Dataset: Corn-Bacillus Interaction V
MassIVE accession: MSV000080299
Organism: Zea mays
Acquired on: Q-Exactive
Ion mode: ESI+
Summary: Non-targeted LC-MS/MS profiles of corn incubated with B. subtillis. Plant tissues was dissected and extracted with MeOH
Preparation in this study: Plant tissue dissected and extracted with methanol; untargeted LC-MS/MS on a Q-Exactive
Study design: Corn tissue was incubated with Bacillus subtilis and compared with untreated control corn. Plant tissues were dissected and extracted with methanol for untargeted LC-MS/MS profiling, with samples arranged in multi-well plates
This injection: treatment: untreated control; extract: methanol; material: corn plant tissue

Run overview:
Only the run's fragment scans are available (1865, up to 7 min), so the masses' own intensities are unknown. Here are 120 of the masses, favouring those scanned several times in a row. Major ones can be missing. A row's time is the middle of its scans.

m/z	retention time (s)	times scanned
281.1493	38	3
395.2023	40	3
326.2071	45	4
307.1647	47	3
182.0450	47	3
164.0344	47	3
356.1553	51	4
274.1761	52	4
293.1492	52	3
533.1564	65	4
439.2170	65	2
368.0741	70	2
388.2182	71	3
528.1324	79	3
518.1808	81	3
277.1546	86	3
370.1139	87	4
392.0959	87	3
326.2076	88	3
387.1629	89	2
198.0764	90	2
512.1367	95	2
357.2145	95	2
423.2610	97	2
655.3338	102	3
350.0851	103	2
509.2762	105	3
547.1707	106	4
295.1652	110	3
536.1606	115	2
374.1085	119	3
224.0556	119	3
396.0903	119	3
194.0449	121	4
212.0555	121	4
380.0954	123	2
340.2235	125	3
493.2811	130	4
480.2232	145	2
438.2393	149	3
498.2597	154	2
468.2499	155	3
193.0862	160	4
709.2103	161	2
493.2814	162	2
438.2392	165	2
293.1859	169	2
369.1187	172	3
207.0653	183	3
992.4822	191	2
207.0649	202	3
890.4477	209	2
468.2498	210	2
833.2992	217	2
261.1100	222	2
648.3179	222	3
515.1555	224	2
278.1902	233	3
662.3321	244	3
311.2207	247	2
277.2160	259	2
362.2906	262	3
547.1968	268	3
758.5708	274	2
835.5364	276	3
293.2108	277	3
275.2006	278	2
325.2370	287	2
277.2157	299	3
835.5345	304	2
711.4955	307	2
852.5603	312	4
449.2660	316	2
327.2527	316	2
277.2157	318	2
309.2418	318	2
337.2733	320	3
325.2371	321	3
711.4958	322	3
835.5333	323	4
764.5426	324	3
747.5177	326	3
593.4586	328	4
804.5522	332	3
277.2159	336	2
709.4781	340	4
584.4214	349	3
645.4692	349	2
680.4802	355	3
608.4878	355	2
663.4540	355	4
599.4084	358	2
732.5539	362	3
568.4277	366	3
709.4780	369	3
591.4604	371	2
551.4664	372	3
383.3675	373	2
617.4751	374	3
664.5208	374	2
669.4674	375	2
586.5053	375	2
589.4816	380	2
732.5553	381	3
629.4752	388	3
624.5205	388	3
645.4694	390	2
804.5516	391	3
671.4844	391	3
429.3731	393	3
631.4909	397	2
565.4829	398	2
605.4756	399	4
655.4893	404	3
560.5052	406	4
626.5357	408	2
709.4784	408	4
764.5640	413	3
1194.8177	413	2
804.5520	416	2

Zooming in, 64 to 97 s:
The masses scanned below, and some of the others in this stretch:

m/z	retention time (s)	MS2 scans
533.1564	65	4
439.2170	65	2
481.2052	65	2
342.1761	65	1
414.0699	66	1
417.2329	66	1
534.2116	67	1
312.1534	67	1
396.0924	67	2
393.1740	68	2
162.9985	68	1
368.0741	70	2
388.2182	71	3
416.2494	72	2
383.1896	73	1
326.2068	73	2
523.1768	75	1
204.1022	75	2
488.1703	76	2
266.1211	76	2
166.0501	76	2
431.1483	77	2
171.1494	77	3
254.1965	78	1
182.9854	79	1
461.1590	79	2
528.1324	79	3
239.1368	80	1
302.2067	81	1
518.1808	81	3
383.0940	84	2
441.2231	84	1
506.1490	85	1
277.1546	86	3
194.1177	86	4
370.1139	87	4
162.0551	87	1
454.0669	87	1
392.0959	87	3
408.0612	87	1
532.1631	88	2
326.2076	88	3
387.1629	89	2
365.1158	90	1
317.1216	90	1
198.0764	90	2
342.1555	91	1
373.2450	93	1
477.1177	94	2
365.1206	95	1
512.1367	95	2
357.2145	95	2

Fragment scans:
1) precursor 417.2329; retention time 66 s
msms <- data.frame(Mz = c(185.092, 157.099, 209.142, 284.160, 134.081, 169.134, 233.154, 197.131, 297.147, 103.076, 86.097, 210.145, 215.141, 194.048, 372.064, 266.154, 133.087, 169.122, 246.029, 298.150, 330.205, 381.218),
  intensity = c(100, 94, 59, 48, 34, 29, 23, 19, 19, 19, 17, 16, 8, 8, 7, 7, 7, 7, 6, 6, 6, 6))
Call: By mass alone: 169.134 C9H17N2O+, 169.122 C10H17O2+, 134.081 C5H12NO3+, 133.087 C6H13O3+.

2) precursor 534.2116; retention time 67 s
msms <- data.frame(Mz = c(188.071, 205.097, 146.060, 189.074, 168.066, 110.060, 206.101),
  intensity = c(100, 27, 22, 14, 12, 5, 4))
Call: By mass alone: 168.066 C8H10NO3+, 110.060 C6H8NO+. Formula candidates: C22H36N3O10S+ 0.29.

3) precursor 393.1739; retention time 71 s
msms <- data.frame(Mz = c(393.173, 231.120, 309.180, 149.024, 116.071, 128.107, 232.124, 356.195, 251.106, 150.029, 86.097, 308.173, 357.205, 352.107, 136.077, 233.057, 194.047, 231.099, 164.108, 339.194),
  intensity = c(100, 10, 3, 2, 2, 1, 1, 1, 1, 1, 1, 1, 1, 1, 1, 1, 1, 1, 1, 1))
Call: Likely formula C15H30O10 ([M+Na]+, ion C15H30NaO10+). A better scan would help confirm this.
Peaks:
149.024 C8H5O3+
231.120 C9H20NaO5+
393.173 precursor

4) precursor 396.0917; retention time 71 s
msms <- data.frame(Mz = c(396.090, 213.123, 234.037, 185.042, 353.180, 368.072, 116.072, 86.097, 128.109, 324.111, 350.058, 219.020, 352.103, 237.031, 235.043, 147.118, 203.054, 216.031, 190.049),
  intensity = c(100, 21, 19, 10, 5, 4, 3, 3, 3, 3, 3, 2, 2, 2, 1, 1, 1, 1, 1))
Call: Best ion formula, uncertain: C15H19NNaO10+.

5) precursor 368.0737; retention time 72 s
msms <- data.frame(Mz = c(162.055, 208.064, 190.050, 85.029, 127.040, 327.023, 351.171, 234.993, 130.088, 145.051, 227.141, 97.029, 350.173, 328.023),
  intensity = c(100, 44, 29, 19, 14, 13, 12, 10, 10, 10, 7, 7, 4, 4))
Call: Likely formula C14H19NO8 ([M+K]+, ion C14H19KNO8+). Class: Organooxygen compounds. Another ion of the same compound would help confirm this.
Peaks:
85.029 C4H5O2+
97.029 C5H5O2+
162.055 C9H8NO2+
190.050 C10H8NO3+

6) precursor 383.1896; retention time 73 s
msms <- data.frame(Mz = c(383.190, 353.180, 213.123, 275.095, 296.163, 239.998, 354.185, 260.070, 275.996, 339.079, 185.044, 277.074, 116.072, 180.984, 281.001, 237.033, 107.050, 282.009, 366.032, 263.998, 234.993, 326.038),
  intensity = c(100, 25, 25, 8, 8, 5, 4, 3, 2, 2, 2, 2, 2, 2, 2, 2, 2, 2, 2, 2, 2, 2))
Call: Likely formula C15H28N4O6 ([M+Na]+, ion C15H28N4NaO6+). A better scan would help confirm this.
Peaks:
107.050 C7H7O+
116.072 C5H10NO2+
213.123 C10H17N2O3+
275.095 C7H16N4NaO6+
353.180 C14H26N4NaO5+ loss of CH2O
383.190 precursor

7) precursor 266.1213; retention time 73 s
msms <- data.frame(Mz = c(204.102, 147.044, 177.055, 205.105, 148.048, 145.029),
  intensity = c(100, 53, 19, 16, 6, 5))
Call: Likely formula C14H20NO2S ([M]+, ion C14H20NO2S+).
Candidates for C14H20NO2S [M]+, with the chance of each:
C[S+](C)CCCNC(=O)C=Cc1ccc(O)cc1 (in silico) (24%)
other (76%)
Peaks:
145.029 C9H5O2+
147.044 C9H7O2+
204.102 C12H14NO2+ loss of C2H6S

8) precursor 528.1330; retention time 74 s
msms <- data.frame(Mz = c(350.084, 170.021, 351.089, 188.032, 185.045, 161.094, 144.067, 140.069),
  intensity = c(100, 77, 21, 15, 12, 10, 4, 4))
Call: [M+Na]+ of C20H27NO14; probably DIBOA + O-Hex-Hex, O=C1C(OC2OC(CO)C(OC3OC(CO)C(O)C(O)C3O)C(O)C2O)Oc2ccccc2N1O or a near isomer. Class: Benzoxazines. Another ion of the same compound would help confirm this.
Peaks:
161.094 C9H14NaO+
170.021 C8H5NNaO2+
185.045 C8H9O5+
188.032 C8H7NNaO3+
350.084 C14H17NNaO8+

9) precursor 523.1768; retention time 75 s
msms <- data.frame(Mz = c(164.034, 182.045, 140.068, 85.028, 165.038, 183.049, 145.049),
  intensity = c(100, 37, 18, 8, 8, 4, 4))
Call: Comes out with scan 8, and together they fit one molecule, C20H27NO14, as [M+Na]+ there and [M+NH4]+ here. [M+NH4]+ of C20H27NO14; probably DIBOA + O-Hex-Hex, O=C1C(OC2OC(CO)C(OC3OC(CO)C(O)C(O)C3O)C(O)C2O)Oc2ccccc2N1O or a near isomer. Class: Benzoxazines.
Candidates for C20H27NO14 [M+NH4]+, with the chance of each:
DIBOA + O-Hex-Hex, O=C1C(OC2OC(CO)C(OC3OC(CO)C(O)C(O)C3O)C(O)C2O)Oc2ccccc2N1O (37%)
O=C1C(OC2OC(COC3OC(CO)C(O)C(O)C3O)C(O)C(O)C2O)Oc2ccccc2N1O (in silico) (3%)
other (60%)
Peaks:
85.028 C4H5O2+
145.049 C6H9O4+
164.034 C8H6NO3+
182.045 C8H8NO4+

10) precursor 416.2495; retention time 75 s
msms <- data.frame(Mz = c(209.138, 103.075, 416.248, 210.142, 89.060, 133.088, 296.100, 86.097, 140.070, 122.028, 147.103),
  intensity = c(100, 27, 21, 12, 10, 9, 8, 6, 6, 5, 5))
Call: By mass alone: 103.075 C5H11O2+, 89.060 C4H9O2+. Formula candidates: C17H38NO10+ 0.33.

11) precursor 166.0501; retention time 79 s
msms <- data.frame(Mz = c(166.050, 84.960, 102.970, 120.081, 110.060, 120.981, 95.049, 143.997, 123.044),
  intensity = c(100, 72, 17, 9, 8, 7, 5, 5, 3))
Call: Probably not a sample metabolite as such: calcium adduct ion, CaC2H12N3O3+.

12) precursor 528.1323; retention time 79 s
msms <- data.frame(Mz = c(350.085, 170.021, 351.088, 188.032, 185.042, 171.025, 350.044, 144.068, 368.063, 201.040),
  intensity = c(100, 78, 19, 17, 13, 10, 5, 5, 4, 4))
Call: [M+Na]+ of C20H27NO14; probably DIBOA + O-Hex-Hex, O=C1C(OC2OC(CO)C(OC3OC(CO)C(O)C(O)C3O)C(O)C2O)Oc2ccccc2N1O or a near isomer. Class: Benzoxazines. Another ion of the same compound would help confirm this.
Peaks:
170.021 C8H5NNaO2+
185.042 C6H10NaO5+
188.032 C8H7NNaO3+
201.040 C8H9O6+
350.085 C14H17NNaO8+

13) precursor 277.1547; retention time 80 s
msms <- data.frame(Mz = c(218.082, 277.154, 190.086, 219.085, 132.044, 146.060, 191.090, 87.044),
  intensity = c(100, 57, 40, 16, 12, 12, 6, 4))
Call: Likely formula C15H21N2O3 ([M]+, ion C15H21N2O3+).
Candidates for C15H21N2O3 [M]+, with the chance of each:
C[N+](C)(C)CCOC(=O)CC1C(=O)Nc2ccccc21 (in silico) (13%)
other (87%)
Peaks:
87.044 C4H7O2+
132.044 C8H6NO+
146.060 C9H8NO+
190.086 C11H12NO2+ loss of C4H9NO
218.082 C12H12NO3+ loss of C3H9N
277.154 precursor

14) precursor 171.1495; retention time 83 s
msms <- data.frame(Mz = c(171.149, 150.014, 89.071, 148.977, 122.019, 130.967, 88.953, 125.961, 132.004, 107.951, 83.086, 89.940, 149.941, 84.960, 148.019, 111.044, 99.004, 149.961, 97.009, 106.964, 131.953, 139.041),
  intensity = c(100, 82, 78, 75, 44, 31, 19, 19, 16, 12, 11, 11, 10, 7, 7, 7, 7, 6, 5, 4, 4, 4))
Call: Best ion formula, uncertain: C9H19N2O+. A better scan would help confirm this. Much of the strong signal is not assigned to this ion.

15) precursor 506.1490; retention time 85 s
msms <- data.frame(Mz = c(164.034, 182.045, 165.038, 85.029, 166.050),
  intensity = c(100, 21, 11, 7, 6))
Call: [M+H]+ of C20H27NO14; probably DIBOA + O-Hex-Hex, O=C1C(OC2OC(CO)C(OC3OC(CO)C(O)C(O)C3O)C(O)C2O)Oc2ccccc2N1O or a near isomer. Class: Benzoxazines.
Candidates for C20H27NO14 [M+H]+, with the chance of each:
DIBOA + O-Hex-Hex, O=C1C(OC2OC(CO)C(OC3OC(CO)C(O)C(O)C3O)C(O)C2O)Oc2ccccc2N1O (18%)
O=C1C(OC2OC(COC3OC(CO)C(O)C(O)C3O)C(O)C(O)C2O)Oc2ccccc2N1O (in silico) (4%)
other (78%)
Peaks:
85.029 C4H5O2+
164.034 C8H6NO3+
166.050 C8H8NO3+
182.045 C8H8NO4+

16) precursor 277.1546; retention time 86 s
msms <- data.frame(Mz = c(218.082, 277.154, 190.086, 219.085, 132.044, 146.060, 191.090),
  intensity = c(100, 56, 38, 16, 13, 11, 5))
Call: Likely formula C15H21N2O3 ([M]+, ion C15H21N2O3+).
Candidates for C15H21N2O3 [M]+, with the chance of each:
C[N+](C)(C)CCOC(=O)CC1C(=O)Nc2ccccc21 (in silico) (13%)
other (87%)
Peaks:
132.044 C8H6NO+
146.060 C9H8NO+
190.086 C11H12NO2+ loss of C4H9NO
218.082 C12H12NO3+ loss of C3H9N
277.154 precursor

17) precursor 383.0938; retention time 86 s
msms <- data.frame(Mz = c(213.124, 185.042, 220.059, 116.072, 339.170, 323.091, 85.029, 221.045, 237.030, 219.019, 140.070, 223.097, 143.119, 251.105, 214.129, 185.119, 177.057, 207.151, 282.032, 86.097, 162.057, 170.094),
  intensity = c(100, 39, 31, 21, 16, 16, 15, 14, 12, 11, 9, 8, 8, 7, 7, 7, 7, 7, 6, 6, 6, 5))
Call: Best ion formula, uncertain: C15H20NaO10+. A better scan would help confirm this.

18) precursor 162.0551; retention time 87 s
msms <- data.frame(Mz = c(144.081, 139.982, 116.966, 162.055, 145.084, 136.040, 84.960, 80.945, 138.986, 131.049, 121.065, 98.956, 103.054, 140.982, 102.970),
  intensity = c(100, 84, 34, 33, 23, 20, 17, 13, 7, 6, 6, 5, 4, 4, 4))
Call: Best ion formula, uncertain: C9H8NO2+. Possibly formed in the source. Much of the strong signal is not assigned to this ion.

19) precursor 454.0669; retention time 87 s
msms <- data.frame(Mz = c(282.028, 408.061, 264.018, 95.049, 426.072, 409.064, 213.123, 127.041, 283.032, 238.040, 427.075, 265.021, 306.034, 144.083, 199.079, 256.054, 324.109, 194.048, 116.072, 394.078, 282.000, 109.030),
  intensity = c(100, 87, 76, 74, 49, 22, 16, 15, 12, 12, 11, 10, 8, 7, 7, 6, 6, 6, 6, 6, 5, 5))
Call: Precursor loses CO to 426.072, CH2O2 to 408.061. By mass alone: 95.049 C6H7O+.

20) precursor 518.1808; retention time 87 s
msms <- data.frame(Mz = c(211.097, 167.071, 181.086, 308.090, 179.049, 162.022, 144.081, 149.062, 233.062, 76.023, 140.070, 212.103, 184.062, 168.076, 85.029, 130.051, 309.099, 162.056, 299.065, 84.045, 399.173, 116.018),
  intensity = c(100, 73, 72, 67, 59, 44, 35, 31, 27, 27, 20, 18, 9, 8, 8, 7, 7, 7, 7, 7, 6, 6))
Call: Likely formula C21H31N3O10S ([M+H]+, ion C21H32N3O10S+).
Candidates for C21H31N3O10S [M+H]+, with the chance of each:
COc1cc(C(CCO)SCC(NC(=O)CCC(N)C(=O)O)C(=O)NCC(=O)O)cc(OC)c1O (in silico) (22%)
other (78%)
Peaks:
76.023 C2H6NS+
84.045 C4H6NO+
85.029 C4H5O2+
130.051 C5H8NO3+
140.070 C7H10NO2+
144.081 C10H10N+
162.022 C5H8NO3S+
167.071 C9H11O3+
181.086 C10H13O3+
211.097 C11H15O4+

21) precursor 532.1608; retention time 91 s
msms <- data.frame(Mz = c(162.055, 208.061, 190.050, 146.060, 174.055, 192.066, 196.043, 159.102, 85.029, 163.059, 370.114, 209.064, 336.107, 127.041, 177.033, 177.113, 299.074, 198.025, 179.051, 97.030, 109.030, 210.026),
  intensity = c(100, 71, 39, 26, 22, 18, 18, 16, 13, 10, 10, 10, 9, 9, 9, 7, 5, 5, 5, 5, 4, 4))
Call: By mass alone: 159.102 C8H15O3+, 85.029 C4H5O2+.

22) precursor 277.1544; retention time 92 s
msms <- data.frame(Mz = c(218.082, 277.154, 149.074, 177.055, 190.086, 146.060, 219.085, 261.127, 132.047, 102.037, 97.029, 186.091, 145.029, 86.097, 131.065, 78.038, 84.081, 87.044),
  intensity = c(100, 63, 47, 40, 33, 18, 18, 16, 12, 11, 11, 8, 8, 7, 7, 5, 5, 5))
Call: Best ion formula, uncertain: C15H21N2O3+. Another ion of the same compound would help confirm this.
Peaks:
84.081 C5H10N+
86.097 C5H12N+
87.044 C4H7O2+
97.029 C5H5O2+
145.029 C9H5O2+
146.060 C9H8NO+
177.055 C10H9O3+
186.091 C12H12NO+ loss of C3H9NO2
190.086 C11H12NO2+ loss of C4H9NO
218.082 C12H12NO3+ loss of C3H9N
277.154 precursor

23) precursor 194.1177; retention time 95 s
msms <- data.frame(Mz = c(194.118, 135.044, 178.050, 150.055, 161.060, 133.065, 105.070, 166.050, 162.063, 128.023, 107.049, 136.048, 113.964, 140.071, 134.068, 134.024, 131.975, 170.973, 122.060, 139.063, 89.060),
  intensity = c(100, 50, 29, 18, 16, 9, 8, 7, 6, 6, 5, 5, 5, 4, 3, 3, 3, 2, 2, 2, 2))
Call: Best ion formula, uncertain: C11H16NO2+.
Peaks:
105.070 C8H9+ loss of C3H7NO2
107.049 C7H7O+ loss of C4H9NO
122.060 C7H8NO+ loss of C4H8O
133.065 C9H9O+ loss of C2H7NO
135.044 C8H7O2+ loss of C3H9N
140.071 C7H10NO2+ loss of C4H6
150.055 C8H8NO2+ loss of C3H8
194.118 precursor

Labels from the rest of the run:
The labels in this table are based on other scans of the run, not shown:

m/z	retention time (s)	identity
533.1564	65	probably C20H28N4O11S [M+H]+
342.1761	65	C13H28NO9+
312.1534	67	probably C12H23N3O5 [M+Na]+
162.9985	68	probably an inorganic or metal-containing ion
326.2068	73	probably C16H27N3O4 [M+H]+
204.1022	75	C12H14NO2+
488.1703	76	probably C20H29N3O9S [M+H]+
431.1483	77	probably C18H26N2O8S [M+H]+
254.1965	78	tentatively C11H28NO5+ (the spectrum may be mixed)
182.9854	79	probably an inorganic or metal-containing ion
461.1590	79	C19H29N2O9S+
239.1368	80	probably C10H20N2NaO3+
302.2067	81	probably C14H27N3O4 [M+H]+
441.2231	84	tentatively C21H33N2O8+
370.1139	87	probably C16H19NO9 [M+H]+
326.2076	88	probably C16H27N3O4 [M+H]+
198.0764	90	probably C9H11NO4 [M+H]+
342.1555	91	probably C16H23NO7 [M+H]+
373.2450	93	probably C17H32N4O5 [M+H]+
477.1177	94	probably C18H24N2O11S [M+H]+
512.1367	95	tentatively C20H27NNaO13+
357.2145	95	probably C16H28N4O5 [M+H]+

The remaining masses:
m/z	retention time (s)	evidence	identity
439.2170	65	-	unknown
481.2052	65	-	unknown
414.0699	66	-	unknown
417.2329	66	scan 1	unknown
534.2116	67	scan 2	unknown
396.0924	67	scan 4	tentatively C15H19NNaO10+
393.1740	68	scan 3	probably C15H30O10 [M+Na]+
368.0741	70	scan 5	probably C14H19NO8 [M+K]+
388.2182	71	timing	probably [M+NH4]+ of the molecule that gives 393.1740 (C15H30O10)
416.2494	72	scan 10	unknown
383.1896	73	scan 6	probably C15H28N4O6 [M+Na]+
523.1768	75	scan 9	likely DIBOA + O-Hex-Hex or an isomer, C20H27NO14 [M+NH4]+
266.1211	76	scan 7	probably C14H20NO2S [M]+
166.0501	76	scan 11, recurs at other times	probably a calcium adduct ion (perhaps background, or a peak's tail)
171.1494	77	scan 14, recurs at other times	tentatively C9H19N2O+ (the spectrum may be mixed) (perhaps background, or a peak's tail)
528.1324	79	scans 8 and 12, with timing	probably [M+Na]+ of the molecule that gives 523.1768 (likely DIBOA + O-Hex-Hex or an isomer)
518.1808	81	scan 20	probably C21H31N3O10S [M+H]+
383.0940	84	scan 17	tentatively C15H20NaO10+
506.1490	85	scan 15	likely DIBOA + O-Hex-Hex or an isomer, C20H27NO14 [M+H]+
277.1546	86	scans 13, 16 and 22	probably C15H21N2O3 [M]+
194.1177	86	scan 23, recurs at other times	tentatively C11H16NO2+ (perhaps background, or a peak's tail)
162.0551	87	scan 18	tentatively C9H8NO2+ (the spectrum may be mixed)
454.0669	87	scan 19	unknown
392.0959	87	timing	probably [M+Na]+ of the molecule that gives 370.1139 (C16H19NO9)
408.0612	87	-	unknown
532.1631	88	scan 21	unknown
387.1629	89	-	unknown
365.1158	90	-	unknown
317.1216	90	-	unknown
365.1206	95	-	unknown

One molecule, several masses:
- At 68 s, 2 masses probably come from one molecule, C15H30O10: 393.1740 [M+Na]+ and 388.2182 [M+NH4]+.
- At 75 s, 2 masses probably come from one molecule, likely DIBOA + O-Hex-Hex or an isomer (C20H27NO14): 523.1768 [M+NH4]+ and 528.1324 [M+Na]+.
- At 87 s, 2 masses probably come from one molecule, C16H19NO9: 370.1139 [M+H]+ and 392.0959 [M+Na]+.